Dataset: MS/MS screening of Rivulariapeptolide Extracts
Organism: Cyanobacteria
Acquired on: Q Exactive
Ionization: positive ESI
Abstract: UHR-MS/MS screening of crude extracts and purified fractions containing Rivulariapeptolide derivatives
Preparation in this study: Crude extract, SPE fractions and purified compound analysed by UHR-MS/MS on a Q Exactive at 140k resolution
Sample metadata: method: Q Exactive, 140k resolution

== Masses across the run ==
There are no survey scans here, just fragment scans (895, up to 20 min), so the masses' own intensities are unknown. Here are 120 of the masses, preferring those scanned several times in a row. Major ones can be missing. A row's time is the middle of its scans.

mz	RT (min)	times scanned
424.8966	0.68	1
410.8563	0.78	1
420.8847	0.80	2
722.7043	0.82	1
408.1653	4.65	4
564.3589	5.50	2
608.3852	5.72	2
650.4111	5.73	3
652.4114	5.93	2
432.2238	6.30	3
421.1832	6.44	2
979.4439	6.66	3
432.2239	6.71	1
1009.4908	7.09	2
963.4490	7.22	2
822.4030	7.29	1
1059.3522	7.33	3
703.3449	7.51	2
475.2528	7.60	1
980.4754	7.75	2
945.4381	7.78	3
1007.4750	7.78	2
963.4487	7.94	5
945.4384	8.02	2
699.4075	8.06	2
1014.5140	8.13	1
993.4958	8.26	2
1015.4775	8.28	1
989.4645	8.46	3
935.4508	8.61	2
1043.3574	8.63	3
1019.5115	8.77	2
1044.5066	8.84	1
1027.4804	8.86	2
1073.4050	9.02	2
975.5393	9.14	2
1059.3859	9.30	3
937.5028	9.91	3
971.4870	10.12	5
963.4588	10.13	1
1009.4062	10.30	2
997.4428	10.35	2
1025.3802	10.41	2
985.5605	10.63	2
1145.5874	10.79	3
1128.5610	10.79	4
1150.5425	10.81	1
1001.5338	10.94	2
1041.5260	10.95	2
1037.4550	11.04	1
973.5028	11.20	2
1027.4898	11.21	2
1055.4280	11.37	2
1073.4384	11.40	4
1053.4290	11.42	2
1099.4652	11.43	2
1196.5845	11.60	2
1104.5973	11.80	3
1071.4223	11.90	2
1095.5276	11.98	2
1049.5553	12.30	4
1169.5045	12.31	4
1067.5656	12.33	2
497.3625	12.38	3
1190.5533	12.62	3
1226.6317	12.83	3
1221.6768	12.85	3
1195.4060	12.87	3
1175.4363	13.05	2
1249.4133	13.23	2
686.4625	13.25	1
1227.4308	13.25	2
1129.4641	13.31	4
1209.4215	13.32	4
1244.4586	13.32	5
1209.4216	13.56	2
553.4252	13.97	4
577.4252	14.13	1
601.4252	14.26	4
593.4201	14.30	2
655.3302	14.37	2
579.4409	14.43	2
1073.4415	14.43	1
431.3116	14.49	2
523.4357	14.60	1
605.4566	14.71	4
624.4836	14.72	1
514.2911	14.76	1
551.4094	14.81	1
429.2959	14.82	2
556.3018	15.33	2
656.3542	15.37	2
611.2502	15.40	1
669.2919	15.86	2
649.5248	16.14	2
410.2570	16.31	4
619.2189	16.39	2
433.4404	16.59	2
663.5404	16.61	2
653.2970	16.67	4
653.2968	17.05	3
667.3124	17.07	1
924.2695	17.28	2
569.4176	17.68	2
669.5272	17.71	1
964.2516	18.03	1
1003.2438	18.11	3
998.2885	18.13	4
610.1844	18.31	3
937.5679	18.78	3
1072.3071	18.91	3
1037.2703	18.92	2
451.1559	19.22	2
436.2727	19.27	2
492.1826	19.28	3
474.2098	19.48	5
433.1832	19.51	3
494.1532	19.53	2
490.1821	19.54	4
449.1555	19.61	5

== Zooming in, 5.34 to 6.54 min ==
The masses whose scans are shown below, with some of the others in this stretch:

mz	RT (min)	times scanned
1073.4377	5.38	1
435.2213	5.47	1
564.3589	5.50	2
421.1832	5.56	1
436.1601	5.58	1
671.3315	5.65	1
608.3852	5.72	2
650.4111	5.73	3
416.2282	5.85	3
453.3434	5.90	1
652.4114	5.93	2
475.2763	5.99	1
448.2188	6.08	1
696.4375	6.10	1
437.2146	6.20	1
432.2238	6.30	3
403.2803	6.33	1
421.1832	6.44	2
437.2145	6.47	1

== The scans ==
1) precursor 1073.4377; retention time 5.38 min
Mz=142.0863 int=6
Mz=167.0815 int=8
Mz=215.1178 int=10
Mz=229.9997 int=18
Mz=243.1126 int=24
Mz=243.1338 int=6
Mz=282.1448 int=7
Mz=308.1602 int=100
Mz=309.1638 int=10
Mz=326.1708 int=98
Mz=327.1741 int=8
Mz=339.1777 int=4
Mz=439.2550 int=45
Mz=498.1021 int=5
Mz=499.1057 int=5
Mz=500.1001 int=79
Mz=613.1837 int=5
Fragments with one fitting formula: 167.0815 C8H11N2O2+, 142.0863 C7H12NO2+.

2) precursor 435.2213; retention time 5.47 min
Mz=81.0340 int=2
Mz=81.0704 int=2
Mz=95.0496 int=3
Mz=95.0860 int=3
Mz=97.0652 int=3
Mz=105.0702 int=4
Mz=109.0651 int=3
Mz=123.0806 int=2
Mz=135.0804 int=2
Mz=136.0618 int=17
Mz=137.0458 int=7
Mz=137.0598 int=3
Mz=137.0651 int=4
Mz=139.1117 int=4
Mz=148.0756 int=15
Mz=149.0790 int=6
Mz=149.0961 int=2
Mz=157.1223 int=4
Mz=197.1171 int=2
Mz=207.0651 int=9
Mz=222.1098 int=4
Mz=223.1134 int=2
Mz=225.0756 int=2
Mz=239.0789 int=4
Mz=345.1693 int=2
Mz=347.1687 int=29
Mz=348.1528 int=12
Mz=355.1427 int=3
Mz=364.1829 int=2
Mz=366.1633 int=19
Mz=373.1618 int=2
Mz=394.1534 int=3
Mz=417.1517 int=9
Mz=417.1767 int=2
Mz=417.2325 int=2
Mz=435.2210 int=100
Fragments with one fitting formula: 157.1223 C9H17O2+, 149.0961 C10H13O+, 139.1117 C9H15O+, 137.0598 C8H9O2+, 137.0458 C5H5N4O+, 136.0618 C5H6N5+, 135.0804 C9H11O+, 123.0806 C8H11O+, 109.0651 C7H9O+, 105.0702 C8H9+, 97.0652 C6H9O+, 95.0860 C7H11+, 95.0496 C6H7O+.

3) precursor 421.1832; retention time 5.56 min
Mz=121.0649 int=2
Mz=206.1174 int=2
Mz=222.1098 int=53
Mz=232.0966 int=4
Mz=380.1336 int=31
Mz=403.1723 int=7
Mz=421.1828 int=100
Likely formula C20H30O8 ([M+Na]+, ion C20H30NaO8+). This ion alone may not settle the call.
Peaks:
- 121.0649 C8H9O+
- 403.1723 C20H28NaO7+ (loss of H2O)
- 421.1828 precursor

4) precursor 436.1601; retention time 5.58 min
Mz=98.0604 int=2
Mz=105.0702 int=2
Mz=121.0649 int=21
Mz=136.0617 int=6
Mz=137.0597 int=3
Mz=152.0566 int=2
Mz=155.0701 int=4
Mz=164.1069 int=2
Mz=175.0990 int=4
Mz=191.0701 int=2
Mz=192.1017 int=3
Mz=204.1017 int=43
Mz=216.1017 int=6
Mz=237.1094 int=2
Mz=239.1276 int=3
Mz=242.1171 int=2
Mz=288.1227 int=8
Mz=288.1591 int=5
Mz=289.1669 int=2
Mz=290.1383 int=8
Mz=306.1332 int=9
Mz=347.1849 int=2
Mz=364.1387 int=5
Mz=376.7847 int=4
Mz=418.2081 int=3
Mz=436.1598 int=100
Ranked ion formulas (unconfirmed): C21H26NO9+ 0.85. Under C21H26NO9+: peaks explained: 364.1387 C18H22NO7+, 306.1332 C16H20NO5+, 290.1383 C16H20NO4+, 288.1591 C17H22NO3+, 288.1227 C16H18NO4+, 242.1171 C15H16NO2+, 239.1276 C13H19O4+, 216.1017 C13H14NO2+, 204.1017 C12H14NO2+, 192.1017 C11H14NO2+, 191.0701 C11H11O3+, 164.1069 C10H14NO+, 155.0701 C8H11O3+, 137.0597 C8H9O2+, 121.0649 C8H9O+, 105.0702 C8H9+.

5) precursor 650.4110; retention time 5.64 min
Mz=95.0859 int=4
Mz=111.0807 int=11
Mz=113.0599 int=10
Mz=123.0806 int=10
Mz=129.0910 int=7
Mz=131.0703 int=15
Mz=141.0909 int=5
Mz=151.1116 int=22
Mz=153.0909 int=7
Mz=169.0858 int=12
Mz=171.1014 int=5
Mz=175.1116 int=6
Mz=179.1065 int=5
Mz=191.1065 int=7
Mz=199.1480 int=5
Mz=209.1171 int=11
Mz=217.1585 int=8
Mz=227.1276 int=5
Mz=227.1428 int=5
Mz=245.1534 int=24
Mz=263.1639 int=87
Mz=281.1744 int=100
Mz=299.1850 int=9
Likely formula C32H56O12 ([M+NH4]+, ion C32H60NO12+).
Peaks:
- 95.0859 C7H11+
- 111.0807 C7H11O+
- 113.0599 C6H9O2+
- 123.0806 C8H11O+
- 129.0910 C7H13O2+
- 131.0703 C6H11O3+
- 141.0909 C8H13O2+
- 151.1116 C10H15O+
- 153.0909 C9H13O2+
- 169.0858 C9H13O3+
- 171.1014 C9H15O3+
- 175.1116 C12H15O+
- 179.1065 C11H15O2+
- 191.1065 C12H15O2+
- 199.1480 C15H19+
- 209.1171 C12H17O3+
- 217.1585 C15H21O+
- 227.1276 C12H19O4+
- 227.1428 C16H19O+
- 245.1534 C16H21O2+
- 263.1639 C16H23O3+
- 281.1744 C16H25O4+
- 299.1850 C16H27O5+

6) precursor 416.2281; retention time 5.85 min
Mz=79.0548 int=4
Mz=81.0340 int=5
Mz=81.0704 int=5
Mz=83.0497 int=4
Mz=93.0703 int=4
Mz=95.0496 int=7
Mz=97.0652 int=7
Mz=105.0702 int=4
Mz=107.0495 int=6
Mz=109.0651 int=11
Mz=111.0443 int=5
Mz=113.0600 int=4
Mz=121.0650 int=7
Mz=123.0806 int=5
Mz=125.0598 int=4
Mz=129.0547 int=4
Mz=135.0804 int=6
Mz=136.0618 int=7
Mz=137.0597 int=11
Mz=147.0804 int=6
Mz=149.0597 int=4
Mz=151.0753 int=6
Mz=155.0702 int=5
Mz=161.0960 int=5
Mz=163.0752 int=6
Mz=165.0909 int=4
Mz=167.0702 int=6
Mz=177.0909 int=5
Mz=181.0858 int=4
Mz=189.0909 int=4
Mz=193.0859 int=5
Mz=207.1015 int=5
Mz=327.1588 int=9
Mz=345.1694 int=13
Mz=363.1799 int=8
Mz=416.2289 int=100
Likely formula C20H30O8 ([M+NH4]+, ion C20H34NO8+).
Peaks:
- 79.0548 C6H7+
- 81.0340 C5H5O+
- 81.0704 C6H9+
- 83.0497 C5H7O+
- 93.0703 C7H9+
- 95.0496 C6H7O+
- 97.0652 C6H9O+
- 105.0702 C8H9+
- 107.0495 C7H7O+
- 109.0651 C7H9O+
- 111.0443 C6H7O2+
- 113.0600 C6H9O2+
- 121.0650 C8H9O+
- 123.0806 C8H11O+
- 125.0598 C7H9O2+
- 129.0547 C6H9O3+
- 135.0804 C9H11O+
- 137.0597 C8H9O2+
- 147.0804 C10H11O+
- 149.0597 C9H9O2+
- 151.0753 C9H11O2+
- 155.0702 C8H11O3+
- 161.0960 C11H13O+
- 163.0752 C10H11O2+
- 165.0909 C10H13O2+
- 167.0702 C9H11O3+
- 177.0909 C11H13O2+
- 181.0858 C10H13O3+
- 189.0909 C12H13O2+
- 193.0859 C11H13O3+
- 207.1015 C12H15O3+
- 327.1588 C20H23O4+
- 345.1694 C20H25O5+
- 363.1799 C20H27O6+ (loss of 2 H2O + NH3)
- 416.2289 precursor

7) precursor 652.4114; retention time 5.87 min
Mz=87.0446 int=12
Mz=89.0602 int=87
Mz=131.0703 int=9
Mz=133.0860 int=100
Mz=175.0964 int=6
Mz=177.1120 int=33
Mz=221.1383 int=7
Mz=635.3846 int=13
C28H58O15, [M+NH4]+: HO-PEG14-OH or an isomer (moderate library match). OCCOCCOCCOCCOCCOCCOCCOCCOCCOCCOCCOCCOCCOCCO.
Peaks:
- 87.0446 C4H7O2+
- 89.0602 C4H9O2+
- 131.0703 C6H11O3+
- 133.0860 C6H13O3+
- 175.0964 C8H15O4+
- 177.1120 C8H17O4+
- 221.1383 C10H21O5+

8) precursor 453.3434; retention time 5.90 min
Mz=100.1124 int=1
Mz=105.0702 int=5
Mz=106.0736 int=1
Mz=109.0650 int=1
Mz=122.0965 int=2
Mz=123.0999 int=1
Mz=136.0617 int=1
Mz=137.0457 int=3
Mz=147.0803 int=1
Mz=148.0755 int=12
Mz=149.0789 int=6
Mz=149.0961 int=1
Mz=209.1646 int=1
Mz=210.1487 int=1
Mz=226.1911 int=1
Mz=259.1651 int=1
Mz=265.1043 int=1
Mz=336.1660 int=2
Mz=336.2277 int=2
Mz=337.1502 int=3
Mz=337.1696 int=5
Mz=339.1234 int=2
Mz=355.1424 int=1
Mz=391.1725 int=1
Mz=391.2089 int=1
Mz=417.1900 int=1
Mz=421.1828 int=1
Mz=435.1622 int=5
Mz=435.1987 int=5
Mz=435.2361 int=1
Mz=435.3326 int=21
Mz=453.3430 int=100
Losses from the precursor: H2O to 435.3326. Ranked ion formulas (unconfirmed): C24H45N4O4+ 0.85. Top candidate: [M+H]+ of C24H44N4O4. Under C24H45N4O4+: fragment formulas: 435.3326 C24H43N4O3+, 336.2277 C18H30N3O3+, 259.1651 C12H23N2O4+, 226.1911 C12H24N3O+, 210.1487 C12H20NO2+, 209.1646 C12H21N2O+, 149.0961 C10H13O+, 148.0755 C9H10NO+, 147.0803 C10H11O+, 137.0457 C5H5N4O+, 122.0965 C8H12N+, 109.0650 C7H9O+, 105.0702 C8H9+, 100.1124 C6H14N+.

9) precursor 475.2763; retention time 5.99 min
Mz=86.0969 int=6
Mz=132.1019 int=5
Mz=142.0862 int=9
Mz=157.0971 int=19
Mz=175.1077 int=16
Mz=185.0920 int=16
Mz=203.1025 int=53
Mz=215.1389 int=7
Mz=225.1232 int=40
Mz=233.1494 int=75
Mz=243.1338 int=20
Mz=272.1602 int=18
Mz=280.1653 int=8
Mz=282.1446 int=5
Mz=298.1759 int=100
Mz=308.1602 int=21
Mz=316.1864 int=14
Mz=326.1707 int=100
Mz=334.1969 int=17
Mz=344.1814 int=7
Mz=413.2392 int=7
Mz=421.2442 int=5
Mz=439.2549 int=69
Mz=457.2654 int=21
Likely formula C21H38N4O8 ([M+H]+, ion C21H39N4O8+).
Peaks:
- 86.0969 C5H12N+
- 132.1019 C6H14NO2+
- 142.0862 C7H12NO2+
- 157.0971 C7H13N2O2+
- 175.1077 C7H15N2O3+
- 185.0920 C8H13N2O3+
- 203.1025 C8H15N2O4+
- 215.1389 C10H19N2O3+
- 225.1232 C11H17N2O3+
- 233.1494 C10H21N2O4+
- 243.1338 C11H19N2O4+
- 272.1602 C12H22N3O4+
- 280.1653 C14H22N3O3+
- 282.1446 C13H20N3O4+
- 298.1759 C14H24N3O4+
- 316.1864 C14H26N3O5+
- 326.1707 C15H24N3O5+
- 334.1969 C14H28N3O6+
- 344.1814 C15H26N3O6+
- 413.2392 C19H33N4O6+ (loss of C2H6O2)
- 421.2442 C21H33N4O5+ (loss of 3 H2O)
- 439.2549 C21H35N4O6+ (loss of 2 H2O)
- 457.2654 C21H37N4O7+ (loss of H2O)

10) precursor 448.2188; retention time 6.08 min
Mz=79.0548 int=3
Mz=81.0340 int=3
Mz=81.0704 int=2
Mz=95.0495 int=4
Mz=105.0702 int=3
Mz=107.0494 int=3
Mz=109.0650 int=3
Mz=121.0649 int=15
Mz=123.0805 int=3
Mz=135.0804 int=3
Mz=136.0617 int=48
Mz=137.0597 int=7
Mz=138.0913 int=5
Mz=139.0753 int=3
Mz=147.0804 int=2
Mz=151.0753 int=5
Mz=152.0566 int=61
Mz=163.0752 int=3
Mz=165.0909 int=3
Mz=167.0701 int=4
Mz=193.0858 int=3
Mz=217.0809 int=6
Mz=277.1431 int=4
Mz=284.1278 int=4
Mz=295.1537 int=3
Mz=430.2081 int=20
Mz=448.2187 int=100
Losses from the precursor: H2O to 430.2081. Ranked ion formulas (unconfirmed): C21H30N5O6+ 0.77. Top candidate: [M+H]+ of C21H29N5O6. Under C21H30N5O6+: fragment formulas: 430.2081 C21H28N5O5+, 295.1537 C16H23O5+, 284.1278 C17H18NO3+, 277.1431 C16H21O4+, 193.0858 C11H13O3+, 167.0701 C9H11O3+, 165.0909 C10H13O2+, 163.0752 C10H11O2+, 152.0566 C5H6N5O+, 151.0753 C9H11O2+, 147.0804 C10H11O+, 139.0753 C8H11O2+, 138.0913 C8H12NO+, 137.0597 C8H9O2+, 136.0617 C5H6N5+, 135.0804 C9H11O+, 123.0805 C8H11O+, 121.0649 C8H9O+, 109.0650 C7H9O+, 107.0494 C7H7O+, 105.0702 C8H9+, 95.0495 C6H7O+, 81.0704 C6H9+, 81.0340 C5H5O+, 79.0548 C6H7+.

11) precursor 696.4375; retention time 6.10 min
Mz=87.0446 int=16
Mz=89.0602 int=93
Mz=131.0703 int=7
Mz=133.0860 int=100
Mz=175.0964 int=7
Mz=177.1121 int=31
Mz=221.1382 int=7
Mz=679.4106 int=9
Likely HO-PEG15-OH, OCCOCCOCCOCCOCCOCCOCCOCCOCCOCCOCCOCCOCCOCCOCCO (C30H62O16, [M+NH4]+).
Peaks:
- 87.0446 C4H7O2+
- 89.0602 C4H9O2+ from *CCOCCO
- 131.0703 C6H11O3+
- 133.0860 C6H13O3+ from *CCOCCOCCO
- 175.0964 C8H15O4+
- 177.1121 C8H17O4+ from *CCOCCOCCOCCO
- 221.1382 C10H21O5+ from *CCOCCOCCOCCOCCO
- 679.4106 C30H63O16+ (loss of NH3)
Ranked candidates for C30H62O16 [M+NH4]+:
- HO-PEG15-OH, OCCOCCOCCOCCOCCOCCOCCOCCOCCOCCOCCOCCOCCOCCOCCO (87%)
- something else (13%)

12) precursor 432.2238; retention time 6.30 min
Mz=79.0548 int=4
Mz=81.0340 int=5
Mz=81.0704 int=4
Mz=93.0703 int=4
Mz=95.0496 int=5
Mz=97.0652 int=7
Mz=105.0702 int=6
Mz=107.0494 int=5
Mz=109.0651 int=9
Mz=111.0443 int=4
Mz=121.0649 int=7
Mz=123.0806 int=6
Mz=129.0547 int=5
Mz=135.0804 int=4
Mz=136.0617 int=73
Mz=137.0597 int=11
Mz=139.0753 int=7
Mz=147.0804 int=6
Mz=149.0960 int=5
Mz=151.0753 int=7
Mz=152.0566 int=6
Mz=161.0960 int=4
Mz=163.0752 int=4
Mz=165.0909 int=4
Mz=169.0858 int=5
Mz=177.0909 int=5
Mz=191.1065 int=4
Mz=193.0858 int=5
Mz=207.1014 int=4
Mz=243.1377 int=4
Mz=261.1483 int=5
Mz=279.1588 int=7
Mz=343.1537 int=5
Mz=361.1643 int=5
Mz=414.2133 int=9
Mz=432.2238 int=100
Ion formula probably C21H30N5O5+. The call may need more than this one scan.
Peaks:
- 79.0548 C6H7+
- 81.0340 C5H5O+
- 81.0704 C6H9+
- 93.0703 C7H9+
- 95.0496 C6H7O+
- 97.0652 C6H9O+
- 105.0702 C8H9+
- 107.0494 C7H7O+
- 109.0651 C7H9O+
- 111.0443 C6H7O2+
- 121.0649 C8H9O+
- 123.0806 C8H11O+
- 129.0547 C6H9O3+
- 135.0804 C9H11O+
- 136.0617 C5H6N5+
- 137.0597 C8H9O2+
- 139.0753 C8H11O2+
- 147.0804 C10H11O+
- 149.0960 C10H13O+
- 151.0753 C9H11O2+
- 152.0566 C5H6N5O+
- 161.0960 C11H13O+
- 163.0752 C10H11O2+
- 165.0909 C10H13O2+
- 169.0858 C9H13O3+
- 177.0909 C11H13O2+
- 191.1065 C12H15O2+
- 193.0858 C11H13O3+
- 207.1014 C12H15O3+
- 243.1377 C16H19O2+
- 261.1483 C16H21O3+
- 279.1588 C16H23O4+
- 414.2133 C21H28N5O4+ (loss of H2O)
- 432.2238 precursor

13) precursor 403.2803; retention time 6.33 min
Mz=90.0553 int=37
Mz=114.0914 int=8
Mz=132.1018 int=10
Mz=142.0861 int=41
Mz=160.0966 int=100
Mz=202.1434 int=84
Ion formula C20H39N2O6+; adduct and structure open. Class: Carboxylic acids and derivatives.
Peaks:
- 90.0553 C3H8NO2+
- 114.0914 C6H12NO+
- 132.1018 C6H14NO2+
- 142.0861 C7H12NO2+
- 160.0966 C7H14NO3+
- 202.1434 C10H20NO3+

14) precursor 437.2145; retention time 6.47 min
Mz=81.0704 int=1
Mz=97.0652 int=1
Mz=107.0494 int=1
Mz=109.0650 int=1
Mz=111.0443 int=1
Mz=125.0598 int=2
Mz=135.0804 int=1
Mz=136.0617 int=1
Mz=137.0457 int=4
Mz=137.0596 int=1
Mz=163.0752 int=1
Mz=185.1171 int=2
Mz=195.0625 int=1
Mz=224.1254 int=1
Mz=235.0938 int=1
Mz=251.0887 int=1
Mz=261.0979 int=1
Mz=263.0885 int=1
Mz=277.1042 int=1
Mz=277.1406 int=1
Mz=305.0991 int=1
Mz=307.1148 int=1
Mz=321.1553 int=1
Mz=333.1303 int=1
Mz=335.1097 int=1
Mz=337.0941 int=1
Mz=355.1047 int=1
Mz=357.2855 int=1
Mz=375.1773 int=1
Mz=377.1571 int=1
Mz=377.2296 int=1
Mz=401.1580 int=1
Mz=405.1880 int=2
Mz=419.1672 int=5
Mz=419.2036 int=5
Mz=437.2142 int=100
Losses from the precursor: H2O to 419.2036, CH4O to 405.1880. Fragments with one fitting formula: 137.0457 C5H5N4O+, 136.0617 C5H6N5+, 135.0804 C9H11O+, 125.0598 C7H9O2+, 111.0443 C6H7O2+, 109.0650 C7H9O+, 107.0494 C7H7O+, 97.0652 C6H9O+.

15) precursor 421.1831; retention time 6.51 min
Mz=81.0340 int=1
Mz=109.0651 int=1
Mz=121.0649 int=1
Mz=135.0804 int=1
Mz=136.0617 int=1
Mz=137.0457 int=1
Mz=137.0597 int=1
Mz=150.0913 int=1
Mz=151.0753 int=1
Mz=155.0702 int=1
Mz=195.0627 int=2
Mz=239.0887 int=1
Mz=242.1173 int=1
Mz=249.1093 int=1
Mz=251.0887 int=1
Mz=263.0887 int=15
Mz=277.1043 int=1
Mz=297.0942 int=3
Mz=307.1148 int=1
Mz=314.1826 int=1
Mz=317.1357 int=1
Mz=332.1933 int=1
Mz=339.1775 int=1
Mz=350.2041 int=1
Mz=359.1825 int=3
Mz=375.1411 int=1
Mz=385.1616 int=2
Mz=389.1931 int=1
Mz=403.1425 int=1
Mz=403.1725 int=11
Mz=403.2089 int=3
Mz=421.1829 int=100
Ion formula probably C20H30NaO8+.
Peaks:
- 81.0340 C5H5O+
- 109.0651 C7H9O+
- 121.0649 C8H9O+
- 135.0804 C9H11O+
- 137.0597 C8H9O2+
- 151.0753 C9H11O2+
- 155.0702 C8H11O3+
- 195.0627 C8H12NaO4+
- 239.0887 C10H16NaO5+
- 249.1093 C12H18NaO4+
- 251.0887 C11H16NaO5+
- 263.0887 C12H16NaO5+
- 277.1043 C13H18NaO5+
- 297.0942 C12H18NaO7+
- 307.1148 C14H20NaO6+
- 317.1357 C16H22NaO5+
- 339.1775 C16H28NaO6+ (loss of C4H2O2)
- 359.1825 C19H28NaO5+ (loss of CH2O3)
- 375.1411 C18H24NaO7+ (loss of C2H6O)
- 403.1725 C20H28NaO7+ (loss of H2O)
- 421.1829 precursor

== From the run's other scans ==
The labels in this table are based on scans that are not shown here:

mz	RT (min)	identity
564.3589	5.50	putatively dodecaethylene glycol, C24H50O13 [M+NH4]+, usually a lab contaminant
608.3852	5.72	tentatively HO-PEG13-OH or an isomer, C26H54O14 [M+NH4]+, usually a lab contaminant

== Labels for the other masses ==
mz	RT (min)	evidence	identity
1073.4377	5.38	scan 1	unassigned
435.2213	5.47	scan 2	unassigned
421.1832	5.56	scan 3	probably C20H30O8 [M+Na]+
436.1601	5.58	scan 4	unassigned
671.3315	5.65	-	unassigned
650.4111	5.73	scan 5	probably C32H56O12 [M+NH4]+
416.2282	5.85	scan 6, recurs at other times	probably C20H30O8 [M+NH4]+ (perhaps background, or a peak's tail)
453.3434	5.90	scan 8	unassigned
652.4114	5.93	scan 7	tentatively HO-PEG14-OH or an isomer, C28H58O15 [M+NH4]+, usually a lab contaminant
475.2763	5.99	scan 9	probably C21H38N4O8 [M+H]+
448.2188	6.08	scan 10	unassigned
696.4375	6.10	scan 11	likely HO-PEG15-OH, C30H62O16 [M+NH4]+, usually a lab contaminant
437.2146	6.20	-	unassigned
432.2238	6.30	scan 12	tentatively C21H30N5O5+
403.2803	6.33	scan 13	C20H39N2O6+
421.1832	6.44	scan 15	tentatively C20H30NaO8+
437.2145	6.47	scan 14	unassigned